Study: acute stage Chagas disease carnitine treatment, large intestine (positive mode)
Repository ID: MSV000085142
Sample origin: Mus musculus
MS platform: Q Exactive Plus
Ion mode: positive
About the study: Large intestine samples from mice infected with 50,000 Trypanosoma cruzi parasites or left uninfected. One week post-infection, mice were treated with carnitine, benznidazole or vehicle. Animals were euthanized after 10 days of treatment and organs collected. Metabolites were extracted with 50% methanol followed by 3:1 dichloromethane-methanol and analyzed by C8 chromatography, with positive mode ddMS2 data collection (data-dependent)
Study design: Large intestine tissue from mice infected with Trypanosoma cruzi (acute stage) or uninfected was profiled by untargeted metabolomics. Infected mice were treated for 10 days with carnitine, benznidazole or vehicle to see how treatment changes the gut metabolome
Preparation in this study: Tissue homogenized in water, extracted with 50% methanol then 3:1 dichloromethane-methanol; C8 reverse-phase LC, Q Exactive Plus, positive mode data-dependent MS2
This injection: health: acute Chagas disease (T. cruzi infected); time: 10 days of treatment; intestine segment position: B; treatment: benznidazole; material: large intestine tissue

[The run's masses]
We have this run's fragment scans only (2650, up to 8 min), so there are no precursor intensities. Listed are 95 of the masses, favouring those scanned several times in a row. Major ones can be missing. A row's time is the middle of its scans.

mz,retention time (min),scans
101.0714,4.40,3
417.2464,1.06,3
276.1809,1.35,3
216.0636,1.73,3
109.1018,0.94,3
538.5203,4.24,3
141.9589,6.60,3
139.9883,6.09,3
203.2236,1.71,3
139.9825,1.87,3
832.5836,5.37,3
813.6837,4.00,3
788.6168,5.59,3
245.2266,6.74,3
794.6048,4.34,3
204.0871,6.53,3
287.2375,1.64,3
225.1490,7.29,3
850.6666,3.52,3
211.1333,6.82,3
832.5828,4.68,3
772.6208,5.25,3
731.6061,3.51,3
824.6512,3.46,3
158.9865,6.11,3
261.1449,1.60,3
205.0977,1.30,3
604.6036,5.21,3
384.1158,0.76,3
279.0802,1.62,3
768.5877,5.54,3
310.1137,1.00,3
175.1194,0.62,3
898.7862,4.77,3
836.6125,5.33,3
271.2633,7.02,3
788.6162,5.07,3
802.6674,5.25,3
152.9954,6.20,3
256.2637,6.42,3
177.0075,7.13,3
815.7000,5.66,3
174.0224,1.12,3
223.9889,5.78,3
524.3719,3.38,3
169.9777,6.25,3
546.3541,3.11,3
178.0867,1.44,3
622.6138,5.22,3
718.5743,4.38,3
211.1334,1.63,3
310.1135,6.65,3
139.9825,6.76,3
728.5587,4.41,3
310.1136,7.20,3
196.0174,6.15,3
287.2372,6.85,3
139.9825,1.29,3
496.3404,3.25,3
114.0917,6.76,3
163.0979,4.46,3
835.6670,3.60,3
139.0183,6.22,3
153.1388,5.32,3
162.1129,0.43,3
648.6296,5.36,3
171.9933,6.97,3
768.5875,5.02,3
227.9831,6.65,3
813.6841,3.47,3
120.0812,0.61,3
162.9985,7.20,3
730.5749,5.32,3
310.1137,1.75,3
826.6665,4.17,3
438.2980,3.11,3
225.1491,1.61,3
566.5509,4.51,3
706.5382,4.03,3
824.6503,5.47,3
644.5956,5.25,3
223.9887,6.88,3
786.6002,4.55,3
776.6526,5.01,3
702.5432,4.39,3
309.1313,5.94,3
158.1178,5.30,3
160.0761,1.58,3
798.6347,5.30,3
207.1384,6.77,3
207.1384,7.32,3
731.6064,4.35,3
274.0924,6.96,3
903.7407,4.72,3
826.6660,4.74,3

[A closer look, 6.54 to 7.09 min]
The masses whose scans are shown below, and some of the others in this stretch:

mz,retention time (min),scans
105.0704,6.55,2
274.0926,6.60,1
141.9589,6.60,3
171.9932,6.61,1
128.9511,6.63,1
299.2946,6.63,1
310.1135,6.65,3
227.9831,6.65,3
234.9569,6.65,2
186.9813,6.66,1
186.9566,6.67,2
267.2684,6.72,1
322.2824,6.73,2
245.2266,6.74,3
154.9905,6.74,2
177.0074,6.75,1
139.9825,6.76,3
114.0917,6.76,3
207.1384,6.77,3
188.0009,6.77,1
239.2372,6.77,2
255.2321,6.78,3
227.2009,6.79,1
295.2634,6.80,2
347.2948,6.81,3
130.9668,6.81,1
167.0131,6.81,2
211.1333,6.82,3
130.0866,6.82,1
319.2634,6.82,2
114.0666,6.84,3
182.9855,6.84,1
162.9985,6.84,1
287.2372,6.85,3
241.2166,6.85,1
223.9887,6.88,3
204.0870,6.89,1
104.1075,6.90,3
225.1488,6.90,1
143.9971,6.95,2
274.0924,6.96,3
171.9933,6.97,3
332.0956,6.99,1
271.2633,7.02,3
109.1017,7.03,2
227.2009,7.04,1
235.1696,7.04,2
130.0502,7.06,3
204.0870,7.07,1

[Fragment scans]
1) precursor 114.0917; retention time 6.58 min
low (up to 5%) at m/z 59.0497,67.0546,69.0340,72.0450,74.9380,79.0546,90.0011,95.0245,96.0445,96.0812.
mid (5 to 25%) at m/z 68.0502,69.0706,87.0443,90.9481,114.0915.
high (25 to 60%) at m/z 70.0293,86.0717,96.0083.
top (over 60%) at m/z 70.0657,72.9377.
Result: C6H12NO+; most likely C6H11NO as [M+H]+. No structure assigned.

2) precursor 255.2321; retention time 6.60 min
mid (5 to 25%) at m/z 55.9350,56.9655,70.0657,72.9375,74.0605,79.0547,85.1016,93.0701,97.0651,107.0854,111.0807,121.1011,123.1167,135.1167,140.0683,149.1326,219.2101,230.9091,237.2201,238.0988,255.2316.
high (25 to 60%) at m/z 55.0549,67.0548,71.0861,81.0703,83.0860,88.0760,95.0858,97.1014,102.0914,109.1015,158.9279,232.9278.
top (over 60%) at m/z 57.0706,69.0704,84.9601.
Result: Losses from the precursor: 2 H2O to 219.2101. Small ions: 123.1167 C9H15+, 111.0807 C7H11O+, 109.1015 C8H13+, 97.1014 C7H13+, 97.0651 C6H9O+, 95.0858 C7H11+, 85.1016 C6H13+, 83.0860 C6H11+, 81.0703 C6H9+, 71.0861 C5H11+, 69.0704 C5H9+, 67.0548 C5H7+, 57.0706 C4H9+, 55.0549 C4H7+.

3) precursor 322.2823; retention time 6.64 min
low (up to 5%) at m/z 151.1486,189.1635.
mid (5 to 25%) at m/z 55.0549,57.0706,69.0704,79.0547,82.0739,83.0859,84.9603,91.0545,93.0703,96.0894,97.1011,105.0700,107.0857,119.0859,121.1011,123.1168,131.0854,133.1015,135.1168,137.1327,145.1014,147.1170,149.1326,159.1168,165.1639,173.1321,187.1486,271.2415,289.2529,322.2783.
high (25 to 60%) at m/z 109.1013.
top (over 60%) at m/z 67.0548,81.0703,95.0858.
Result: Small ions: 121.1011 C9H13+, 119.0859 C9H11+, 109.1013 C8H13+, 107.0857 C8H11+, 105.0700 C8H9+, 97.1011 C7H13+, 95.0858 C7H11+, 93.0703 C7H9+, 91.0545 C7H7+, 83.0859 C6H11+, 81.0703 C6H9+, 79.0547 C6H7+, 69.0704 C5H9+, 67.0548 C5H7+, 57.0706 C4H9+, 55.0549 C4H7+.

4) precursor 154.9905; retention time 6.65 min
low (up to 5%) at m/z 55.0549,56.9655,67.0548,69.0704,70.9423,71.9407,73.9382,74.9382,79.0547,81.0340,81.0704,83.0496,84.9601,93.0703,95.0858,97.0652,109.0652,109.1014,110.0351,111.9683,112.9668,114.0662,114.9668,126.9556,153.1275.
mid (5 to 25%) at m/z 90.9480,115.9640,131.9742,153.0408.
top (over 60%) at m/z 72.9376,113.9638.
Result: Likely iron adduct ion: FeC4H7N2O+.

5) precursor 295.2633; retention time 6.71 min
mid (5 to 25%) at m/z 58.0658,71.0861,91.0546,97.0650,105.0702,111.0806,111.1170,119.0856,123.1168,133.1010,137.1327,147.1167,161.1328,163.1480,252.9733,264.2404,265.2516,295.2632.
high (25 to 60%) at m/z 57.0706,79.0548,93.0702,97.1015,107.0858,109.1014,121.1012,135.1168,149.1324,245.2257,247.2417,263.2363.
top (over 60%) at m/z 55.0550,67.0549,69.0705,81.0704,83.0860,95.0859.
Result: A weak lead: FA 18:1;O methyl ester, C19H36O3, [M+H-H2O]+.
Assigned peaks:
  55.0550: C4H7+
  57.0706: C4H9+
  67.0549: C5H7+
  69.0705: C5H9+
  71.0861: C5H11+
  79.0548: C6H7+
  81.0704: C6H9+
  83.0860: C6H11+
  91.0546: C7H7+
  93.0702: C7H9+
  95.0859: C7H11+
  97.0650: C6H9O+ loss of C13H26O
  97.1015: C7H13+ loss of C12H22O2
  105.0702: C8H9+
  107.0858: C8H11+ loss of C11H24O2
  109.1014: C8H13+ loss of C11H22O2
  111.0806: C7H11O+ loss of C12H24O
  111.1170: C8H15+ loss of C11H20O2
  119.0856: C9H11+
  121.1012: C9H13+ loss of C10H22O2
  123.1168: C9H15+ loss of C10H20O2
  133.1010: C10H13+
  135.1168: C10H15+ loss of C9H20O2
  137.1327: C10H17+ loss of C9H18O2
  147.1167: C11H15+
  149.1324: C11H17+ loss of C8H18O2
  161.1328: C12H17+
  163.1480: C12H19+ loss of C7H16O2
  245.2257: C18H29+
  247.2417: C18H31+ loss of CH4O2
  263.2363: C18H31O+ loss of CH4O
  295.2632: C19H35O2+ (precursor)

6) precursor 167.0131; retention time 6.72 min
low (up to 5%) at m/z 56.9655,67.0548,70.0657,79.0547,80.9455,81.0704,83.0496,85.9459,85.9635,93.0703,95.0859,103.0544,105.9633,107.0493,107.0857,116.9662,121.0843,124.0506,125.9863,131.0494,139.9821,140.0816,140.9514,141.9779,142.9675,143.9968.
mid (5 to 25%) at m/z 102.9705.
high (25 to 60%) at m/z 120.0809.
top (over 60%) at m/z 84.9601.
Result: Likely calcium adduct ion: CaC5H7N2O2+.

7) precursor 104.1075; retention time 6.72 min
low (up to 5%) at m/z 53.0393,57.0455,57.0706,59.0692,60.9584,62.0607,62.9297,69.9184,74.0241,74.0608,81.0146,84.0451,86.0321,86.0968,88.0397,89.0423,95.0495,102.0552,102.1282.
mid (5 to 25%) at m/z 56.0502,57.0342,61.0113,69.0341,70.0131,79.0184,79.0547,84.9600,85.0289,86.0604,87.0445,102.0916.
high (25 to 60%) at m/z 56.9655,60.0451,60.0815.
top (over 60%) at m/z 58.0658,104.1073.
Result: Tentative composition C5H14NO+.
Assigned peaks:
  56.0502: C3H6N+
  57.0342: C3H5O+
  58.0658: C3H8N+ loss of C2H6O
  60.0451: C2H6NO+ loss of C3H8
  60.0815: C3H10N+ loss of C2H4O
  86.0968: C5H12N+ loss of H2O
  104.1073: C5H14NO+ (precursor)

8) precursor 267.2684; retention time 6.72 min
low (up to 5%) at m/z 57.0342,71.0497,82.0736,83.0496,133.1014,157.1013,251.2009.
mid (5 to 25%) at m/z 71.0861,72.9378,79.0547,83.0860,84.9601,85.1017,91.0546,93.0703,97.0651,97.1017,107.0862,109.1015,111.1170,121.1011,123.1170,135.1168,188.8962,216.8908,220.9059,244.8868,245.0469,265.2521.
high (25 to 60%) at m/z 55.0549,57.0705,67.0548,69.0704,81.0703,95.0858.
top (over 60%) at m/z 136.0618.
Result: Composition C18H35O+; not identified further.
Assigned peaks:
  55.0549: C4H7+
  57.0705: C4H9+
  67.0548: C5H7+
  69.0704: C5H9+ loss of C13H26O
  71.0497: C4H7O+ loss of C14H28
  71.0861: C5H11+ loss of C13H24O
  79.0547: C6H7+
  81.0703: C6H9+ loss of C12H26O
  83.0860: C6H11+ loss of C12H24O
  85.1017: C6H13+ loss of C12H22O
  93.0703: C7H9+
  95.0858: C7H11+ loss of C11H24O
  97.0651: C6H9O+ loss of C12H26
  97.1017: C7H13+ loss of C11H22O
  107.0862: C8H11+
  109.1015: C8H13+ loss of C10H22O
  111.1170: C8H15+ loss of C10H20O
  121.1011: C9H13+
  123.1170: C9H15+ loss of C9H20O
  135.1168: C10H15+

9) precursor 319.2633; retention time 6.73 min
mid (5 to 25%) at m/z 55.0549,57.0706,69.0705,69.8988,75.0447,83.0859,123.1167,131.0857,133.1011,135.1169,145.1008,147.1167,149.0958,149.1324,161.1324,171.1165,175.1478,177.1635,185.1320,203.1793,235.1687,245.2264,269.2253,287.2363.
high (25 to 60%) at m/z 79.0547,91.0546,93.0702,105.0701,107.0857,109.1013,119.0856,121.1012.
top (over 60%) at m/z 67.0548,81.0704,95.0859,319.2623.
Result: A weak lead: FA 20:3;O methyl ester, C21H36O3, [M+H-H2O]+.
Assigned peaks:
  55.0549: C4H7+
  57.0706: C4H9+
  67.0548: C5H7+
  69.0705: C5H9+
  75.0447: C3H7O2+
  79.0547: C6H7+
  81.0704: C6H9+
  83.0859: C6H11+
  91.0546: C7H7+
  93.0702: C7H9+
  95.0859: C7H11+
  105.0701: C8H9+
  107.0857: C8H11+
  109.1013: C8H13+
  119.0856: C9H11+
  121.1012: C9H13+ loss of C12H22O2
  123.1167: C9H15+ loss of C12H20O2
  131.0857: C10H11+ loss of C11H24O2
  133.1011: C10H13+ loss of C11H22O2
  135.1169: C10H15+ loss of C11H20O2
  145.1008: C11H13+ loss of C10H22O2
  147.1167: C11H15+ loss of C10H20O2
  149.0958: C10H13O+ loss of C11H22O
  149.1324: C11H17+ loss of C10H18O2
  161.1324: C12H17+ loss of C9H18O2
  171.1165: C13H15+
  175.1478: C13H19+ loss of C8H16O2
  177.1635: C13H21+ loss of C8H14O2
  203.1793: C15H23+ loss of C6H12O2
  235.1687: C15H23O2+ loss of C6H12
  245.2264: C18H29+ loss of C3H6O2
  287.2363: C20H31O+ loss of CH4O
  319.2623: C21H35O2+ (precursor)

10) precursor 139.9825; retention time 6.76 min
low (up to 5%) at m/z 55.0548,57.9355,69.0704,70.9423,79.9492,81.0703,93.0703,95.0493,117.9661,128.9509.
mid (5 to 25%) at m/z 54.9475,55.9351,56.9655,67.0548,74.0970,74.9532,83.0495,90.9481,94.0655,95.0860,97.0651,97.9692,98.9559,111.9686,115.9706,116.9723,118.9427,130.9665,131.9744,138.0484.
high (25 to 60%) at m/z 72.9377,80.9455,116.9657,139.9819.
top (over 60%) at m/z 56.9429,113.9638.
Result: Likely inorganic or metal-containing ion.

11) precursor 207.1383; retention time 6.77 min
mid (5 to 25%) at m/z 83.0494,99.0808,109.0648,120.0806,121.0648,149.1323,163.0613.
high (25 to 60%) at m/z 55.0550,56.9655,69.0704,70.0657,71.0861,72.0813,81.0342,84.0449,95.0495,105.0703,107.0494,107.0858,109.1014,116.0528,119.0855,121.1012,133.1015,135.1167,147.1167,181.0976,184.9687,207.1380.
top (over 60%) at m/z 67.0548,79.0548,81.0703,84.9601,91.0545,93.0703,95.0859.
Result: Losses from the precursor: C2H4O2 to 147.1167. Small ions: 149.1323 C11H17+, 147.1167 C11H15+, 135.1167 C10H15+, 133.1015 C10H13+, 121.1012 C9H13+, 119.0855 C9H11+, 109.1014 C8H13+, 107.0858 C8H11+, 107.0494 C7H7O+, 105.0703 C8H9+, 99.0808 C6H11O+, 95.0859 C7H11+, 95.0495 C6H7O+, 93.0703 C7H9+, 91.0545 C7H7+, 83.0494 C5H7O+, 81.0703 C6H9+, 81.0342 C5H5O+, 79.0548 C6H7+, 72.0813 C4H10N+, 71.0861 C5H11+, 70.0657 C4H8N+, 69.0704 C5H9+, 67.0548 C5H7+, 55.0550 C4H7+. Commonly read as 91.0545 (benzyl or tropylium), 70.0657 (proline immonium), though other structures fit.

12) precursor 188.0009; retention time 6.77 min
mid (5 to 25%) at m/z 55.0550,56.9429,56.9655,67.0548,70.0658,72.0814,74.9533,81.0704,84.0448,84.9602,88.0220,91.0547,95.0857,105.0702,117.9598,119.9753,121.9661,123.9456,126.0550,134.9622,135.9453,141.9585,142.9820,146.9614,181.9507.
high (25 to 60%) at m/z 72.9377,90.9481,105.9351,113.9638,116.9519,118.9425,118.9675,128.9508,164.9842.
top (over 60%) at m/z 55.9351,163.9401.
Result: Likely inorganic or metal-containing ion.

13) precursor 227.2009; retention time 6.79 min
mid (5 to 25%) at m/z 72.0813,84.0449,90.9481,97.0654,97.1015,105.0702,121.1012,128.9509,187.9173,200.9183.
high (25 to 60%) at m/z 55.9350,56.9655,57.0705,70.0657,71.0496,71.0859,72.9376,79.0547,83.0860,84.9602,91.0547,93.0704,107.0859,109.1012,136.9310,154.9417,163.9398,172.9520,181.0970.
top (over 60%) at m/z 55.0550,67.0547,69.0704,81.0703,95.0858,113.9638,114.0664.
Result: Small ions: 109.1012 C8H13+, 97.1015 C7H13+, 97.0654 C6H9O+, 95.0858 C7H11+, 83.0860 C6H11+, 81.0703 C6H9+, 71.0859 C5H11+, 71.0496 C4H7O+, 69.0704 C5H9+, 67.0547 C5H7+, 57.0705 C4H9+, 55.0550 C4H7+.

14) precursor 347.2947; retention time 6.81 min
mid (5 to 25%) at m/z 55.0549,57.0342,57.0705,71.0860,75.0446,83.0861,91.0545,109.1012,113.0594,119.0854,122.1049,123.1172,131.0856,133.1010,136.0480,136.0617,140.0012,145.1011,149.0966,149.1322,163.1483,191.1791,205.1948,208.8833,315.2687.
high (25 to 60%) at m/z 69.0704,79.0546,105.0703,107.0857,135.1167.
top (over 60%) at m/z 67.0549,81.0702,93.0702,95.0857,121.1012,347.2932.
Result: Probably FA 23:4, C23H38O2, as [M+H]+.
Assigned peaks:
  55.0549: C4H7+
  57.0342: C3H5O+
  57.0705: C4H9+
  67.0549: C5H7+
  69.0704: C5H9+
  71.0860: C5H11+
  75.0446: C3H7O2+
  79.0546: C6H7+
  81.0702: C6H9+
  83.0861: C6H11+
  91.0545: C7H7+
  93.0702: C7H9+
  95.0857: C7H11+
  105.0703: C8H9+
  107.0857: C8H11+
  109.1012: C8H13+
  113.0594: C6H9O2+
  119.0854: C9H11+
  121.1012: C9H13+
  123.1172: C9H15+
  131.0856: C10H11+
  133.1010: C10H13+
  135.1167: C10H15+
  145.1011: C11H13+
  149.0966: C10H13O+ loss of C13H26O
  149.1322: C11H17+ loss of C12H22O2
  163.1483: C12H19+ loss of C11H20O2
  191.1791: C14H23+ loss of C9H16O2
  205.1948: C15H25+ loss of C8H14O2
  315.2687: C22H35O+ loss of CH4O
  347.2932: C23H39O2+ (precursor)

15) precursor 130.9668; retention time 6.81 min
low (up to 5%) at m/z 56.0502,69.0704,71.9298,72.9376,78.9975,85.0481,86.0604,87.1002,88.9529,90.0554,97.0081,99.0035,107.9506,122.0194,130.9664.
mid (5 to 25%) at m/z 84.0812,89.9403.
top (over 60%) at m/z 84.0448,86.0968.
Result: Likely iron adduct ion: FeC2H5NO2+. A better scan would help confirm this.

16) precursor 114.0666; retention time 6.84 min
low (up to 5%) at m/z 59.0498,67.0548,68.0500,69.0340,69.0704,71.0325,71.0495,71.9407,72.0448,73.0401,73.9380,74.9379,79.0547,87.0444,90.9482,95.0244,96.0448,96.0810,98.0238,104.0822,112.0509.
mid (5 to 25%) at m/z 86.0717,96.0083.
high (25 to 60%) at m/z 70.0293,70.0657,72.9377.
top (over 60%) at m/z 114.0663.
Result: Tentative composition C4H8N3O+.

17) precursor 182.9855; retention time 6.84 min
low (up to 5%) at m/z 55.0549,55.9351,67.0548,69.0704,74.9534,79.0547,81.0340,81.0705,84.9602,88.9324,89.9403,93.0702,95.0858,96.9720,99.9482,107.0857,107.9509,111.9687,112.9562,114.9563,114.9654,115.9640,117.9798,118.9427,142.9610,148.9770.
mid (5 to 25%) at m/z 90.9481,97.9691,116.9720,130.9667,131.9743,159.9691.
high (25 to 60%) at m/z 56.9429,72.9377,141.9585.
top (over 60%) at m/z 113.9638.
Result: Likely inorganic or metal-containing ion.

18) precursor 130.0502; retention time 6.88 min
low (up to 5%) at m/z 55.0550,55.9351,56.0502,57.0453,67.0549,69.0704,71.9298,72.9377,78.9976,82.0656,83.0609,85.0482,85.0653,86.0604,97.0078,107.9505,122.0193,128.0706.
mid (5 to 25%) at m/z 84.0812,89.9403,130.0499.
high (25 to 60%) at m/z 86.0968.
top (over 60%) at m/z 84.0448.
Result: [M+H]+ of C5H7NO3; probably Pyroglutamic acid, O=C1CCC(C(=O)O)N1 or a near isomer. Likely class: Carboxylic acids and derivatives.
Assigned peaks:
  84.0448: C4H6NO+ loss of CH2O2
  130.0499: C5H8NO3+ (precursor)
Structure candidates for C5H7NO3 [M+H]+, most likely first:
  Pyroglutamic acid, O=C1CCC(C(=O)O)N1 (0.44)
  4-hydroxy-2,3-dihydro-1H-pyrrole-2-carboxylic acid, O=C(O)C1CC(O)=CN1 (0.03)
  not listed (0.53)

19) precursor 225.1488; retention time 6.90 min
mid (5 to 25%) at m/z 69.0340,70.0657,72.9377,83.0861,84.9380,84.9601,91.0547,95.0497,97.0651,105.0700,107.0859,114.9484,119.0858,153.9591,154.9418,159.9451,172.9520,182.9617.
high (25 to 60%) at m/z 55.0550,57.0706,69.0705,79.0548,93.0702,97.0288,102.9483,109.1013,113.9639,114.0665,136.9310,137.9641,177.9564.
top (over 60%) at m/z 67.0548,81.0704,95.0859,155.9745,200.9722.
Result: Small ions: 119.0858 C9H11+, 109.1013 C8H13+, 107.0859 C8H11+, 105.0700 C8H9+, 97.0651 C6H9O+, 97.0288 C5H5O2+, 95.0859 C7H11+, 95.0497 C6H7O+, 93.0702 C7H9+, 91.0547 C7H7+, 83.0861 C6H11+, 81.0704 C6H9+, 79.0548 C6H7+, 69.0705 C5H9+, 69.0340 C4H5O+, 67.0548 C5H7+, 57.0706 C4H9+, 55.0550 C4H7+. Commonly read as 91.0547 (benzyl or tropylium), though other structures fit.

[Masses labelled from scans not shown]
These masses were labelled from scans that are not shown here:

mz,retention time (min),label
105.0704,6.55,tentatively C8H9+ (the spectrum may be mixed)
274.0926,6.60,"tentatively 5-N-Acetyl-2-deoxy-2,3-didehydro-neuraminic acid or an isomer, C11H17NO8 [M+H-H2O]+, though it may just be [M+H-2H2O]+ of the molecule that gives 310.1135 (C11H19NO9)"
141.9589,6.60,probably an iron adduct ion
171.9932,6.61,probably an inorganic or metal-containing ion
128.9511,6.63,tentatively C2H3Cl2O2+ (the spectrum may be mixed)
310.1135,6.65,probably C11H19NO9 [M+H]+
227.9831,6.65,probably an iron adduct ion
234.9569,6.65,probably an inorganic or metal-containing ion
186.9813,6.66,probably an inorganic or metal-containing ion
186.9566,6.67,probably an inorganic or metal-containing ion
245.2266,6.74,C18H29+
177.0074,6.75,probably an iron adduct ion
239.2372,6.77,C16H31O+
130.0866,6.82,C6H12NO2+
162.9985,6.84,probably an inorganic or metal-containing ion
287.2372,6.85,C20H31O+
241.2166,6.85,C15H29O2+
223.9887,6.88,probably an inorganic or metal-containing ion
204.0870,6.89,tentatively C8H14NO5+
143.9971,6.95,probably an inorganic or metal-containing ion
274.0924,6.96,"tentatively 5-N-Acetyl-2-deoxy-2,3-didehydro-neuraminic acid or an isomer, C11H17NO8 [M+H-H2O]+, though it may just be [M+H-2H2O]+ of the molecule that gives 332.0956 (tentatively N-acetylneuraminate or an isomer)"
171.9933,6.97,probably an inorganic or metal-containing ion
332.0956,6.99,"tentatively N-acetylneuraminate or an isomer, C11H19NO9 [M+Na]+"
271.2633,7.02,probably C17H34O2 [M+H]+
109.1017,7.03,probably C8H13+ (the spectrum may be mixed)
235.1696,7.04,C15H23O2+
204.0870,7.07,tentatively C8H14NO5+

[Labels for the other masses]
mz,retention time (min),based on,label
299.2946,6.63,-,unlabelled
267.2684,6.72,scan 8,C18H35O+
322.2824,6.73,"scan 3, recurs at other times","unlabelled (perhaps background, or a peak's tail)"
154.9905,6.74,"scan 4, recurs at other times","probably an iron adduct ion (perhaps background, or a peak's tail)"
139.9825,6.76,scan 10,probably an inorganic or metal-containing ion
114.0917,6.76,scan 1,probably C6H11NO [M+H]+
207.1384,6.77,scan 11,unlabelled
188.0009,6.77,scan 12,probably an inorganic or metal-containing ion
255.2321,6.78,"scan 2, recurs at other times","unlabelled (perhaps background, or a peak's tail)"
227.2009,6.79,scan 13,unlabelled
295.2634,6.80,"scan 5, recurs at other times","tentatively FA 18:1;O methyl ester, C19H36O3 [M+H-H2O]+ (perhaps background, or a peak's tail)"
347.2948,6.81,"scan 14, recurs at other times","likely FA 23:4, C23H38O2 [M+H]+ (perhaps background, or a peak's tail)"
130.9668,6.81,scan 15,probably an iron adduct ion
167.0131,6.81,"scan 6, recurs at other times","probably a calcium adduct ion (perhaps background, or a peak's tail)"
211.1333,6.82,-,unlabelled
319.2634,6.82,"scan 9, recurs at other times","tentatively FA 20:3;O methyl ester, C21H36O3 [M+H-H2O]+ (perhaps background, or a peak's tail)"
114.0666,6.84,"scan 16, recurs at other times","tentatively C4H8N3O+ (perhaps background, or a peak's tail)"
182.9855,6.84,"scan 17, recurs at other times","probably an inorganic or metal-containing ion (perhaps background, or a peak's tail)"
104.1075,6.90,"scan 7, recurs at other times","tentatively C5H14NO+ (perhaps background, or a peak's tail)"
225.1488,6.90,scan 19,unlabelled
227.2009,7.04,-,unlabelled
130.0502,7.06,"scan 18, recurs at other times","likely Pyroglutamic acid or an isomer, C5H7NO3 [M+H]+ (perhaps background, or a peak's tail)"